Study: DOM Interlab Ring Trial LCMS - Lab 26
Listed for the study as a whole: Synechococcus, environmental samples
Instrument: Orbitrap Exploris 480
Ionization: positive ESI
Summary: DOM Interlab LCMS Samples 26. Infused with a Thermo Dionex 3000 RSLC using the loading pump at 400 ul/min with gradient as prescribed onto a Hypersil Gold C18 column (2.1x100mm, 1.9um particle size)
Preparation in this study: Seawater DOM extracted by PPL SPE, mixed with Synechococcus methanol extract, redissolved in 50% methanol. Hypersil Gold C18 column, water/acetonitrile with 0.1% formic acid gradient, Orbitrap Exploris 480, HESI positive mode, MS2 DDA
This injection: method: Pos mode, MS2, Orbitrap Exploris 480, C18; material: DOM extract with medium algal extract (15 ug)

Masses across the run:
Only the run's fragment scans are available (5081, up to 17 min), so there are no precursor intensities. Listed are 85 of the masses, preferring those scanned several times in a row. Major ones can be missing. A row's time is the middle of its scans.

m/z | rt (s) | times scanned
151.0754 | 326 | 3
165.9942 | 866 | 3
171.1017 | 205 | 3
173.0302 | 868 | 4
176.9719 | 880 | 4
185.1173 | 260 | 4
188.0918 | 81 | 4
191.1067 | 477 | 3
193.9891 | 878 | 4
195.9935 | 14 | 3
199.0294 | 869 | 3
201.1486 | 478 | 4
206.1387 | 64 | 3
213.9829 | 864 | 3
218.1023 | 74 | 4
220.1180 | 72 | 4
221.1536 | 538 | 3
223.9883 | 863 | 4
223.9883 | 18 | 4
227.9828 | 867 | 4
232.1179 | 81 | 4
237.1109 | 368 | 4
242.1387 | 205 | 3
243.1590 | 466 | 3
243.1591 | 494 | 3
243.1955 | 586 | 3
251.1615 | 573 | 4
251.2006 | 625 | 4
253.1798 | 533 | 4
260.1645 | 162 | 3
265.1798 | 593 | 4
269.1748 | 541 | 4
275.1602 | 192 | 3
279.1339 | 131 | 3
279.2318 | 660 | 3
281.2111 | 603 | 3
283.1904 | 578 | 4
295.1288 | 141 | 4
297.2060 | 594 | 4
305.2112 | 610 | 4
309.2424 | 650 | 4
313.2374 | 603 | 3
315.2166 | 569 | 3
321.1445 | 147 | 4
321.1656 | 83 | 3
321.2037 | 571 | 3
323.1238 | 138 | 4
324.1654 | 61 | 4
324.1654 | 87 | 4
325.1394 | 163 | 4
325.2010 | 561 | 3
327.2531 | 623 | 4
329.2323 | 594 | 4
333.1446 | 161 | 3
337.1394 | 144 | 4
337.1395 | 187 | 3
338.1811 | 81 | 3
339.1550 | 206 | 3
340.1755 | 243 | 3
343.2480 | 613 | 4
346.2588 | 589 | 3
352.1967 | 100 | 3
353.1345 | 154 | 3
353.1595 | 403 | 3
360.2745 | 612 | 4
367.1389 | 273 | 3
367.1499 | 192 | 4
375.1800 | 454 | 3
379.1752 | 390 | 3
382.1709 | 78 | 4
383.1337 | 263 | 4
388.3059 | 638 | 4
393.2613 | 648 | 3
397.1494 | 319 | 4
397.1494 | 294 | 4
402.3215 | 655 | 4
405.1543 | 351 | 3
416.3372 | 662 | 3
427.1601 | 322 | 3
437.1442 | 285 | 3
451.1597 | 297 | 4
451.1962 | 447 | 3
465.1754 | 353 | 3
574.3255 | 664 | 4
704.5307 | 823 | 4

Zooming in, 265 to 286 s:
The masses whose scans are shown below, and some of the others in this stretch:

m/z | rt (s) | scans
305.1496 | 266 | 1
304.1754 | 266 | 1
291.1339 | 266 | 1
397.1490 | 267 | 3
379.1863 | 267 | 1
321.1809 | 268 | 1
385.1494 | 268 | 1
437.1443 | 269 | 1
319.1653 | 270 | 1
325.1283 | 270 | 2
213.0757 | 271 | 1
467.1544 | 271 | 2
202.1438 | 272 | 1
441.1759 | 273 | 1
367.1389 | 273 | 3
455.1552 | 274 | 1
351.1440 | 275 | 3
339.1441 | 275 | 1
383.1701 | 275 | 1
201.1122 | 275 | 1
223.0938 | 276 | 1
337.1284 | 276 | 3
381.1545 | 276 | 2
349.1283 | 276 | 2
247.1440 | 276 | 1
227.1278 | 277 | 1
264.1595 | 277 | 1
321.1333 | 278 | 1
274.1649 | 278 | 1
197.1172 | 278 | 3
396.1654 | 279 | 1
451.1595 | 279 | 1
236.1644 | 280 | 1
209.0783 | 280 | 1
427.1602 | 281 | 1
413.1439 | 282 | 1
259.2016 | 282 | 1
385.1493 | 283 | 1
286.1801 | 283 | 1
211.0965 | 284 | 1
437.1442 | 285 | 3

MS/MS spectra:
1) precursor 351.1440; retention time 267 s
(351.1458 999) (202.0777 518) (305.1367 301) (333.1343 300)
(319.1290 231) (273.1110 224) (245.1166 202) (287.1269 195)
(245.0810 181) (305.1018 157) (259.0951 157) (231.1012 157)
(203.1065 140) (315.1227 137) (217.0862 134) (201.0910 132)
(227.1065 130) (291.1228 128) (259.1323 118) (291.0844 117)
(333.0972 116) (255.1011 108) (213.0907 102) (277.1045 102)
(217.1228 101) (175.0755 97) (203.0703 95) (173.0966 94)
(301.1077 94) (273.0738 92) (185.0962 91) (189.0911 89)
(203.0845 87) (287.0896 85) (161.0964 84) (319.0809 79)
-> Likely formula C18H22O7 ([M+H]+, ion C18H23O7+). (p = 0.83).
Assigned peaks: 161.0964 C11H13O+ | 173.0966 C12H13O+ | 175.0755 C11H11O2+ | 185.0962 C13H13O+ | 189.0911 C12H13O2+ | 201.0910 C13H13O2+ | 203.1065 C13H15O2+ | 213.0907 C14H13O2+ | 217.0862 C13H13O3+ | 217.1228 C14H17O2+ | 227.1065 C15H15O2+ | 231.1012 C14H15O3+ | 245.0810 C14H13O4+ | 245.1166 C15H17O3+ | 255.1011 C16H15O3+ | 259.1323 C16H19O3+ loss of C2H4O4 | 287.1269 C17H19O4+ loss of CH2O2 + H2O | 291.1228 C16H19O5+ loss of C2H4O2 | 301.1077 C17H17O5+ | 305.1018 C16H17O6+ loss of C2H6O | 315.1227 C18H19O5+ loss of 2 H2O | 351.1458 C18H23O7+ (precursor)

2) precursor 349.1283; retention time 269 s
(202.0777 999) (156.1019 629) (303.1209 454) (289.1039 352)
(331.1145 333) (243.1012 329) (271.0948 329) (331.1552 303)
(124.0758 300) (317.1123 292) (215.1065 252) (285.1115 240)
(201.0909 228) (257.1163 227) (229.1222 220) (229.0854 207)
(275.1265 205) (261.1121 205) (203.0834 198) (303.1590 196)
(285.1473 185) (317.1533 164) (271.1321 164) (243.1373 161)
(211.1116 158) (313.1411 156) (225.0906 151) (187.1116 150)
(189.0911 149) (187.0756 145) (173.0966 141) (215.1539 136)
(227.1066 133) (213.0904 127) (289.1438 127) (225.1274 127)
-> Ion formula C18H21O7+; adduct and structure open. Another ion of the same compound would help confirm this. (p = 0.97).
Assigned peaks: 173.0966 C12H13O+ | 187.0756 C12H11O2+ | 187.1116 C13H15O+ | 189.0911 C12H13O2+ | 201.0909 C13H13O2+ | 211.1116 C15H15O+ | 213.0904 C14H13O2+ | 215.1065 C14H15O2+ | 225.0906 C15H13O2+ | 225.1274 C16H17O+ | 227.1066 C15H15O2+ | 229.0854 C14H13O3+ | 229.1222 C15H17O2+ | 243.1012 C15H15O3+ | 243.1373 C16H19O2+ | 257.1163 C16H17O3+ loss of C2H4O4 | 261.1121 C15H17O4+ loss of C3H4O3 | 271.1321 C17H19O3+ loss of CH2O4 | 285.1115 C17H17O4+ loss of CH2O2 + H2O

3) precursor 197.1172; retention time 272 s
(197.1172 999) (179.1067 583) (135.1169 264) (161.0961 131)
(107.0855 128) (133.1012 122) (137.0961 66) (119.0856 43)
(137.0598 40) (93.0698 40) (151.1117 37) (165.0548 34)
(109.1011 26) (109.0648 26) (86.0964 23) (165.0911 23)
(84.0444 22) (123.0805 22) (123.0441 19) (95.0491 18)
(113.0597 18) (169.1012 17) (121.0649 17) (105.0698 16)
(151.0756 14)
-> C11H16O3, seen as [M+H]+. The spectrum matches Loliolide, C1(C)(C)CC(O)CC2(C)OC(=O)C=C12 (MSI level 2).
Assigned peaks: 93.0698 C7H9+ | 95.0491 C6H7O+ | 105.0698 C8H9+ loss of C3H8O3 | 107.0855 C8H11+ loss of C3H6O3 | 109.0648 C7H9O+ loss of C4H8O2 | 109.1011 C8H13+ loss of C3H4O3 | 113.0597 C6H9O2+ loss of C5H8O | 119.0856 C9H11+ loss of C2H6O3 | 121.0649 C8H9O+ loss of C3H8O2 | 123.0441 C7H7O2+ loss of C4H10O | 123.0805 C8H11O+ loss of C3H6O2 | 133.1012 C10H13+ loss of CH2O2 + H2O | 135.1169 C10H15+ loss of CH2O3 | 137.0598 C8H9O2+ loss of C3H8O | 137.0961 C9H13O+ loss of C2H4O2 | 151.0756 C9H11O2+ loss of C2H6O | 151.1117 C10H15O+ loss of CH2O2 | 161.0961 C11H13O+ loss of 2 H2O | 179.1067 C11H15O2+ loss of H2O | 197.1172 C11H17O3+ (precursor)

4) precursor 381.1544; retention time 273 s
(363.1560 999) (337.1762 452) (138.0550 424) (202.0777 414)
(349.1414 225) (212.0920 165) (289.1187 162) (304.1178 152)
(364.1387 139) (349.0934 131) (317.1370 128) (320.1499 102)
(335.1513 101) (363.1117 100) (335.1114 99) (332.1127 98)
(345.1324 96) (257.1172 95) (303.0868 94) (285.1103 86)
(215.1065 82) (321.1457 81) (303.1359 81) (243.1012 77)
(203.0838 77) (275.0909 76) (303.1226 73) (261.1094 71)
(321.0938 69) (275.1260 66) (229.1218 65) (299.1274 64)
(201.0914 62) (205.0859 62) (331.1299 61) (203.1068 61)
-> Ion formula C19H25O8+; adduct and structure open. This scan alone may not settle the call. Some main peaks are unassigned, so the spectrum may be mixed.

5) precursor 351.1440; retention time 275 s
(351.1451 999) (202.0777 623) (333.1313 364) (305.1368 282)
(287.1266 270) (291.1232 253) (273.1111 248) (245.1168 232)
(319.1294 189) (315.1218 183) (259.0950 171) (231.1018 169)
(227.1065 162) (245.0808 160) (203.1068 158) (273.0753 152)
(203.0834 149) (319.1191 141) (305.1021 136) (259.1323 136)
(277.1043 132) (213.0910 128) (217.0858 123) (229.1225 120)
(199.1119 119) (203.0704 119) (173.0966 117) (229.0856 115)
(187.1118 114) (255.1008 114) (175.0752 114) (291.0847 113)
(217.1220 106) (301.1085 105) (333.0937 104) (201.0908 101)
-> Likely formula C18H22O7 ([M+H]+, ion C18H23O7+). (p = 0.85).
Assigned peaks: 173.0966 C12H13O+ | 175.0752 C11H11O2+ | 187.1118 C13H15O+ | 199.1119 C14H15O+ | 201.0908 C13H13O2+ | 203.1068 C13H15O2+ | 213.0910 C14H13O2+ | 217.0858 C13H13O3+ | 217.1220 C14H17O2+ | 227.1065 C15H15O2+ | 229.0856 C14H13O3+ | 229.1225 C15H17O2+ | 231.1018 C14H15O3+ | 245.0808 C14H13O4+ | 245.1168 C15H17O3+ | 255.1008 C16H15O3+ | 259.1323 C16H19O3+ loss of C2H4O4 | 273.0753 C15H13O5+ | 273.1111 C16H17O4+ loss of C2H6O3 | 291.1232 C16H19O5+ loss of C2H4O2 | 305.1021 C16H17O6+ loss of C2H6O | 315.1218 C18H19O5+ loss of 2 H2O | 351.1451 C18H23O7+ (precursor)

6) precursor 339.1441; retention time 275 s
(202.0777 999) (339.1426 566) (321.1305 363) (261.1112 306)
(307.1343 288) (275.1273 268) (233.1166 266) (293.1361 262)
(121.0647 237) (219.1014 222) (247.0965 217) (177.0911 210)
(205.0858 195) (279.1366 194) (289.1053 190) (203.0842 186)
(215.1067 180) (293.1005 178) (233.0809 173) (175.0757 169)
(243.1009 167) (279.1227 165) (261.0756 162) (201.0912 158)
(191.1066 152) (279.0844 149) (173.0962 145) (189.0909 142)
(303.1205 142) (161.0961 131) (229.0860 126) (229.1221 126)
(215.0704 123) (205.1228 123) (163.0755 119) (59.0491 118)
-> Likely formula C17H22O7 ([M+H]+, ion C17H23O7+). (p = 0.92).
Assigned peaks: 59.0491 C3H7O+ | 121.0647 C8H9O+ | 161.0961 C11H13O+ | 163.0755 C10H11O2+ | 173.0962 C12H13O+ | 175.0757 C11H11O2+ | 177.0911 C11H13O2+ | 189.0909 C12H13O2+ | 191.1066 C12H15O2+ | 201.0912 C13H13O2+ | 205.0858 C12H13O3+ | 205.1228 C13H17O2+ | 215.1067 C14H15O2+ | 219.1014 C13H15O3+ | 229.0860 C14H13O3+ | 229.1221 C15H17O2+ | 233.0809 C13H13O4+ | 233.1166 C14H17O3+ | 243.1009 C15H15O3+ | 247.0965 C14H15O4+ loss of C3H8O3 | 261.0756 C14H13O5+ | 261.1112 C15H17O4+ loss of C2H6O3 | 275.1273 C16H19O4+ loss of CH2O2 + H2O | 279.1227 C15H19O5+ loss of C2H4O2 | 339.1426 C17H23O7+ (precursor)

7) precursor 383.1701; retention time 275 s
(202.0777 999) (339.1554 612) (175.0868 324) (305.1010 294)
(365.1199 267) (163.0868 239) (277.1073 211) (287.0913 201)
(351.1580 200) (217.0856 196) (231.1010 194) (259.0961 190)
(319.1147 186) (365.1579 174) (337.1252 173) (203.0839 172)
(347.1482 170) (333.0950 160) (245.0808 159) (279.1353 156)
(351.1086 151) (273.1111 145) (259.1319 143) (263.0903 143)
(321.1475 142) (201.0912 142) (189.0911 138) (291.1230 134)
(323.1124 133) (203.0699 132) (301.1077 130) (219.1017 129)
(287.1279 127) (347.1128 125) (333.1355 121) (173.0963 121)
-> Tentative composition C19H27O8+. (p = 0.56).
Assigned peaks: 173.0963 C12H13O+ | 189.0911 C12H13O2+ | 201.0912 C13H13O2+ | 217.0856 C13H13O3+ | 219.1017 C13H15O3+ | 231.1010 C14H15O3+ | 259.1319 C16H19O3+ | 273.1111 C16H17O4+ | 277.1073 C15H17O5+ | 287.0913 C16H15O5+ | 287.1279 C17H19O4+ | 291.1230 C16H19O5+ loss of C3H8O3 | 301.1077 C17H17O5+ | 305.1010 C16H17O6+ | 323.1124 C16H19O7+ loss of C3H8O | 347.1482 C19H23O6+ loss of 2 H2O

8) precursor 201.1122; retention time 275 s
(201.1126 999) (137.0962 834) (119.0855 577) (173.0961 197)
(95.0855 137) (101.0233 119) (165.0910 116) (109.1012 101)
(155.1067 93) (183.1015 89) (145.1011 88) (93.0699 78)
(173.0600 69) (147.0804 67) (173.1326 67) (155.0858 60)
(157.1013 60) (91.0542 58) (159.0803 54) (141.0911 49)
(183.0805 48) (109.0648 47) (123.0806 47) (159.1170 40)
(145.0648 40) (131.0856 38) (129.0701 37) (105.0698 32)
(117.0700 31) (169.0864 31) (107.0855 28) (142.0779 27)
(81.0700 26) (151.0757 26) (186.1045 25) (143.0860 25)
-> Ion formula C10H17O4+; adduct and structure open. (p = 1.00).
Assigned peaks: 91.0542 C7H7+ | 93.0699 C7H9+ | 95.0855 C7H11+ | 101.0233 C4H5O3+ | 109.0648 C7H9O+ loss of C3H8O3 | 109.1012 C8H13+ loss of C2H4O4 | 119.0855 C9H11+ | 123.0806 C8H11O+ loss of C2H6O3 | 129.0701 C10H9+ | 137.0962 C9H13O+ loss of CH2O2 + H2O | 141.0911 C8H13O2+ loss of C2H4O2 | 147.0804 C10H11O+ loss of 3 H2O | 155.1067 C9H15O2+ loss of CH2O2 | 165.0910 C10H13O2+ loss of 2 H2O | 183.1015 C10H15O3+ loss of H2O | 201.1126 C10H17O4+ (precursor)

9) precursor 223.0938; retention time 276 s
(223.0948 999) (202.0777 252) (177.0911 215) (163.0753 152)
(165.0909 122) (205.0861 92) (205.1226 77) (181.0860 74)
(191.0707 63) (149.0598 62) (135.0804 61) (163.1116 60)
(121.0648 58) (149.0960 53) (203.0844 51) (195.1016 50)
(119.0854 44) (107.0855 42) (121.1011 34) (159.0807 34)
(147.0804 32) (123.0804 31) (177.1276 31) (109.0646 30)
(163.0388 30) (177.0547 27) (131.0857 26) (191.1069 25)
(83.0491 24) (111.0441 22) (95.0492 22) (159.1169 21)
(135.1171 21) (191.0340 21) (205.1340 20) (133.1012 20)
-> Likely formula C10H16O4 ([M+Na]+, ion C10H16NaO4+).

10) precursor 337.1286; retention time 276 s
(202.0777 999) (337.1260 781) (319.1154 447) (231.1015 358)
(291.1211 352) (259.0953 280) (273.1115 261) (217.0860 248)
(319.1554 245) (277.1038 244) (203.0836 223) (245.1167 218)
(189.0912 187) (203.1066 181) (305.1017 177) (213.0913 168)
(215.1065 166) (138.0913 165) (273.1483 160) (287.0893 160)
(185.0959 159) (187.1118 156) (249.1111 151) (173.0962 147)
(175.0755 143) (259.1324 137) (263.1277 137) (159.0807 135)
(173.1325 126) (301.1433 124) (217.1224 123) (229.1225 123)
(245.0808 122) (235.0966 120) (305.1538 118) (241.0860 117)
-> Neutral losses: CH4O to 305.1017, CH2O2 + H2O to 273.1115, C2H2O3 to 263.1277, C6H10O5 to 175.0755. Low-mass fragments fit 173.1325 C13H17+, 138.0913 C8H12NO+.

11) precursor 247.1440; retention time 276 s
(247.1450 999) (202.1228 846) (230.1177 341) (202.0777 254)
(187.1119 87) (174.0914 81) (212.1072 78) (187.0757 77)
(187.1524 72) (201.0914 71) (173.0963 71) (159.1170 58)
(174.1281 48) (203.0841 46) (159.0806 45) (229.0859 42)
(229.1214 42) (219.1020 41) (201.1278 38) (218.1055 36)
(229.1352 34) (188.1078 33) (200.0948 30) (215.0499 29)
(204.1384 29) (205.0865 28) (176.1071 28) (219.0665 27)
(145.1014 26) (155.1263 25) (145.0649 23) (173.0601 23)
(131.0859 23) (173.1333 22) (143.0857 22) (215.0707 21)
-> Ion formula C14H19N2O2+; adduct and structure open. (p = 1.00).
Assigned peaks: 159.0806 C11H11O+ loss of C3H8N2O | 159.1170 C12H15+ loss of C2H4N2O2 | 173.0963 C12H13O+ loss of C2H6N2O | 174.0914 C11H12NO+ loss of C3H7NO | 174.1281 C12H16N+ loss of C2H3NO2 | 187.0757 C12H11O2+ loss of C2H8N2 | 187.1119 C13H15O+ loss of CH4N2O | 201.0914 C13H13O2+ loss of CH6N2 | 202.1228 C13H16NO+ loss of CH3NO | 212.1072 C14H14NO+ loss of H2O + NH3 | 230.1177 C14H16NO2+ loss of NH3 | 247.1450 C14H19N2O2+ (precursor)

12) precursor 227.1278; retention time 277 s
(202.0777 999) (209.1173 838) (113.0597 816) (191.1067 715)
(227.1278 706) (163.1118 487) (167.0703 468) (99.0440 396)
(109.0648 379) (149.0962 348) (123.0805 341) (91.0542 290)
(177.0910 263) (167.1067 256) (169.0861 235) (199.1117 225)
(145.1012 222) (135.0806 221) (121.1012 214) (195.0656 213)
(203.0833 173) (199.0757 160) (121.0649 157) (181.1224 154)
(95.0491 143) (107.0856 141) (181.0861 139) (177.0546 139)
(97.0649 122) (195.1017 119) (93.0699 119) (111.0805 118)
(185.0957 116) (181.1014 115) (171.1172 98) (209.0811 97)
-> Likely formula C12H18O4 ([M+H]+, ion C12H19O4+). (p = 0.91).
Assigned peaks: 91.0542 C7H7+ | 93.0699 C7H9+ | 95.0491 C6H7O+ | 97.0649 C6H9O+ | 99.0440 C5H7O2+ | 107.0856 C8H11+ | 109.0648 C7H9O+ | 111.0805 C7H11O+ | 113.0597 C6H9O2+ | 121.0649 C8H9O+ | 121.1012 C9H13+ | 123.0805 C8H11O+ | 135.0806 C9H11O+ loss of C3H8O3 | 145.1012 C11H13+ | 149.0962 C10H13O+ loss of C2H6O3 | 163.1118 C11H15O+ loss of CH2O2 + H2O | 167.0703 C9H11O3+ loss of C3H8O | 167.1067 C10H15O2+ loss of C2H4O2 | 169.0861 C9H13O3+ loss of C3H6O | 177.0910 C11H13O2+ | 181.0861 C10H13O3+ loss of C2H6O | 181.1224 C11H17O2+ loss of CH2O2 | 191.1067 C12H15O2+ loss of 2 H2O | 195.1017 C11H15O3+ loss of CH4O | 209.1173 C12H17O3+ loss of H2O | 227.1278 C12H19O4+ (precursor)

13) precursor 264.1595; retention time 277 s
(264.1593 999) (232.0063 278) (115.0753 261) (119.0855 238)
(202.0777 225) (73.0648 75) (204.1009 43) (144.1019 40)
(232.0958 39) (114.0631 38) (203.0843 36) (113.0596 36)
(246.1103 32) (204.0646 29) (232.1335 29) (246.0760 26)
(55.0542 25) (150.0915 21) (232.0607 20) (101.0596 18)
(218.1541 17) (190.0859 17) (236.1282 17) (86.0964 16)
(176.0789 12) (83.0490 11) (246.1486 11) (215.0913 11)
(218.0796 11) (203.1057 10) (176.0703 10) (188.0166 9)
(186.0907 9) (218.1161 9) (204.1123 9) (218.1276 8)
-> Ion formula C15H22NO3+; adduct and structure open. (p = 0.99).
Assigned peaks: 55.0542 C4H7+ | 73.0648 C4H9O+ | 83.0490 C5H7O+ | 86.0964 C5H12N+ | 101.0596 C5H9O2+ | 113.0596 C6H9O2+ | 115.0753 C6H11O2+ | 119.0855 C9H11+ | 144.1019 C7H14NO2+ | 150.0915 C9H12NO+ | 190.0859 C11H12NO2+ loss of C4H10O | 204.1009 C12H14NO2+ loss of C3H8O | 218.1541 C14H20NO+ loss of CH2O2 | 232.1335 C14H18NO2+ loss of CH4O | 236.1282 C13H18NO3+ loss of C2H4 | 264.1593 C15H22NO3+ (precursor)

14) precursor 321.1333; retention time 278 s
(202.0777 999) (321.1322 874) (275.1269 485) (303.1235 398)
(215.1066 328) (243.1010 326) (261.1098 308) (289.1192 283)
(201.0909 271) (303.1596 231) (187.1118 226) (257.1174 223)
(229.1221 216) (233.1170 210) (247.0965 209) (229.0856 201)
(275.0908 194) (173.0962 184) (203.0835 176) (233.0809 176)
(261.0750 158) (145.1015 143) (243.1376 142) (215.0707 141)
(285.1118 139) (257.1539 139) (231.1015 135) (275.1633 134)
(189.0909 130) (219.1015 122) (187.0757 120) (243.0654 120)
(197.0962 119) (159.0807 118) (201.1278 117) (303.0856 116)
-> Likely formula C17H20O6 ([M+H]+, ion C17H21O6+). (p = 0.94).
Assigned peaks: 145.1015 C11H13+ | 159.0807 C11H11O+ | 173.0962 C12H13O+ | 187.0757 C12H11O2+ | 187.1118 C13H15O+ | 189.0909 C12H13O2+ | 197.0962 C14H13O+ | 201.0909 C13H13O2+ | 201.1278 C14H17O+ | 215.0707 C13H11O3+ | 215.1066 C14H15O2+ | 219.1015 C13H15O3+ | 229.0856 C14H13O3+ loss of C3H8O3 | 229.1221 C15H17O2+ loss of C2H4O4 | 231.1015 C14H15O3+ loss of C3H6O3 | 233.0809 C13H13O4+ loss of C4H8O2 | 233.1170 C14H17O3+ loss of C3H4O3 | 243.0654 C14H11O4+ | 243.1010 C15H15O3+ loss of C2H6O3 | 243.1376 C16H19O2+ loss of CH2O4 | 247.0965 C14H15O4+ loss of C3H6O2 | 257.1174 C16H17O3+ loss of CH2O2 + H2O | 261.0750 C14H13O5+ loss of C3H8O | 275.0908 C15H15O5+ loss of C2H6O | 275.1269 C16H19O4+ loss of CH2O2 | 285.1118 C17H17O4+ loss of 2 H2O | 303.1235 C17H19O5+ loss of H2O | 321.1322 C17H21O6+ (precursor)

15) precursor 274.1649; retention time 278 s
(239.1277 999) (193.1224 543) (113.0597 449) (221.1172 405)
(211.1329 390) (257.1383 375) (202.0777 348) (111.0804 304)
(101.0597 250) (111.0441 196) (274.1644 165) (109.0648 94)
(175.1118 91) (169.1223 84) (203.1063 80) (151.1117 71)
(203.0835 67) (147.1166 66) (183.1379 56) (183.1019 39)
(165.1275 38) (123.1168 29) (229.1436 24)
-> Ion formula C13H24NO5+; adduct and structure open. (p = 1.00).
Assigned peaks: 101.0597 C5H9O2+ | 109.0648 C7H9O+ | 111.0441 C6H7O2+ | 111.0804 C7H11O+ | 113.0597 C6H9O2+ | 147.1166 C11H15+ | 151.1117 C10H15O+ | 169.1223 C10H17O2+ | 175.1118 C12H15O+ | 183.1379 C11H19O2+ loss of C2H5NO3 | 193.1224 C12H17O2+ | 203.1063 C13H15O2+ | 211.1329 C12H19O3+ loss of CH5NO2 | 221.1172 C13H17O3+ loss of 2 H2O + NH3 | 239.1277 C13H19O4+ loss of H2O + NH3 | 257.1383 C13H21O5+ loss of NH3 | 274.1644 C13H24NO5+ (precursor)

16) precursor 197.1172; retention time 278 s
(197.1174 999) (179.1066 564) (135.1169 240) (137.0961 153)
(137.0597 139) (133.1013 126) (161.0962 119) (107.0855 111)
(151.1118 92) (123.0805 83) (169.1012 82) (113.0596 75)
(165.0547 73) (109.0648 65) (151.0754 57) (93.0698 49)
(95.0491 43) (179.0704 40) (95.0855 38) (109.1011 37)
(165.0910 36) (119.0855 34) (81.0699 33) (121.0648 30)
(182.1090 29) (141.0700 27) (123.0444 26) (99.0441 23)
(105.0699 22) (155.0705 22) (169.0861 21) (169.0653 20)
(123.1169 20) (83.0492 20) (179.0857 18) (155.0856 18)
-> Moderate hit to Loliolide, CC1(C)CC(O)CC2(C)OC(=O)C=C12; C11H16O3 as [M+H]+. The formula is firmer than the structure.
Assigned peaks: 81.0699 C6H9+ | 83.0492 C5H7O+ | 93.0698 C7H9+ | 95.0491 C6H7O+ | 95.0855 C7H11+ | 99.0441 C5H7O2+ loss of C6H10O | 105.0699 C8H9+ loss of C3H8O3 | 107.0855 C8H11+ loss of C3H6O3 | 109.0648 C7H9O+ loss of C4H8O2 | 109.1011 C8H13+ loss of C3H4O3 | 113.0596 C6H9O2+ loss of C5H8O | 119.0855 C9H11+ loss of C2H6O3 | 121.0648 C8H9O+ loss of C3H8O2 | 123.0444 C7H7O2+ loss of C4H10O | 123.0805 C8H11O+ loss of C3H6O2 | 123.1169 C9H15+ loss of C2H2O3 | 133.1013 C10H13+ loss of CH2O2 + H2O | 135.1169 C10H15+ loss of CH2O3 | 137.0597 C8H9O2+ loss of C3H8O | 137.0961 C9H13O+ loss of C2H4O2 | 151.0754 C9H11O2+ loss of C2H6O | 151.1118 C10H15O+ loss of CH2O2 | 161.0962 C11H13O+ loss of 2 H2O | 179.1066 C11H15O2+ loss of H2O | 197.1174 C11H17O3+ (precursor)

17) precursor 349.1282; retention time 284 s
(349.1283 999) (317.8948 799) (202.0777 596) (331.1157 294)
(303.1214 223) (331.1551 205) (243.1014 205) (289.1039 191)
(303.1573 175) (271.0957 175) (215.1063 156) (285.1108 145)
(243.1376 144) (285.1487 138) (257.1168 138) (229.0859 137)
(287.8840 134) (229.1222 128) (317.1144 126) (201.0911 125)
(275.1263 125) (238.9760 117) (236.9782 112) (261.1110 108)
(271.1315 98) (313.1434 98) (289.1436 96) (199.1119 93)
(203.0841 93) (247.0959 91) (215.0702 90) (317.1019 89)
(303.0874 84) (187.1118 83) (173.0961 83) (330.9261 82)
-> Likely formula C18H20O7 ([M+H]+, ion C18H21O7+).

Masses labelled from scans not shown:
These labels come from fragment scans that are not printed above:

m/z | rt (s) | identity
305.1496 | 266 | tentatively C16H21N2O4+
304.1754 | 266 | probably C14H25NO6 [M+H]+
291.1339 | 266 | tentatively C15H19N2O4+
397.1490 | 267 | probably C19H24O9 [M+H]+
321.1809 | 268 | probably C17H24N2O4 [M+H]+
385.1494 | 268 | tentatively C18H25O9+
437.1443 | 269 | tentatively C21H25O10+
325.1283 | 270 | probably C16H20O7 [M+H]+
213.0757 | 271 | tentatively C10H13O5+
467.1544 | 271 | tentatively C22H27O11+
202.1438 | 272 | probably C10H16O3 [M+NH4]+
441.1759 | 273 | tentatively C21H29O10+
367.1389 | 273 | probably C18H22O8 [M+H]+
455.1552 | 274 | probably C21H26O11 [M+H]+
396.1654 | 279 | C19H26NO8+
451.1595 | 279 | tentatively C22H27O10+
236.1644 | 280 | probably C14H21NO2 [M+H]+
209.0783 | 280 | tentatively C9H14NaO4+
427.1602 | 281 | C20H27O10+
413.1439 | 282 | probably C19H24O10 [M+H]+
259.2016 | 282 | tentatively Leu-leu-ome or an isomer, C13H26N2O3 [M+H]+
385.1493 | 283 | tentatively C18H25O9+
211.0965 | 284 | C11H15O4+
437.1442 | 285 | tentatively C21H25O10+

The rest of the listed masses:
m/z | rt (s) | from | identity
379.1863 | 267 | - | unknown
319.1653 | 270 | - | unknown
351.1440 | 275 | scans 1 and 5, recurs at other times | probably C18H22O7 [M+H]+ (perhaps background, or a peak's tail)
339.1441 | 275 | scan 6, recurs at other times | probably C17H22O7 [M+H]+ (perhaps background, or a peak's tail)
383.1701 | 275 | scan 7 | tentatively C19H27O8+
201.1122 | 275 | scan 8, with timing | probably [M+H]+ of the molecule that gives 223.0938 (C10H16O4)
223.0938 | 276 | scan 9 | probably C10H16O4 [M+Na]+
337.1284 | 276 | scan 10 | unknown
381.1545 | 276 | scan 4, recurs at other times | probably C19H25O8+ (the spectrum may be mixed) (perhaps background, or a peak's tail)
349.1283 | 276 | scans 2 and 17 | probably C18H20O7 [M+H]+
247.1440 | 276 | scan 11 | C14H19N2O2+
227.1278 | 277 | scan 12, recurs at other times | probably C12H18O4 [M+H]+ (perhaps background, or a peak's tail)
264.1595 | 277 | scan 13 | C15H22NO3+
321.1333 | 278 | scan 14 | probably C17H20O6 [M+H]+
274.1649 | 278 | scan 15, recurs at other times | C13H24NO5+ (perhaps background, or a peak's tail)
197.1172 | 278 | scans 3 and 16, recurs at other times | putatively Loliolide, C11H16O3 [M+H]+ (perhaps background, or a peak's tail)
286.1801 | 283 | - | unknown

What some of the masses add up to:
- At 276 s, 2 masses probably come from one molecule, C10H16O4: 223.0938 [M+Na]+ and 201.1122 [M+H]+.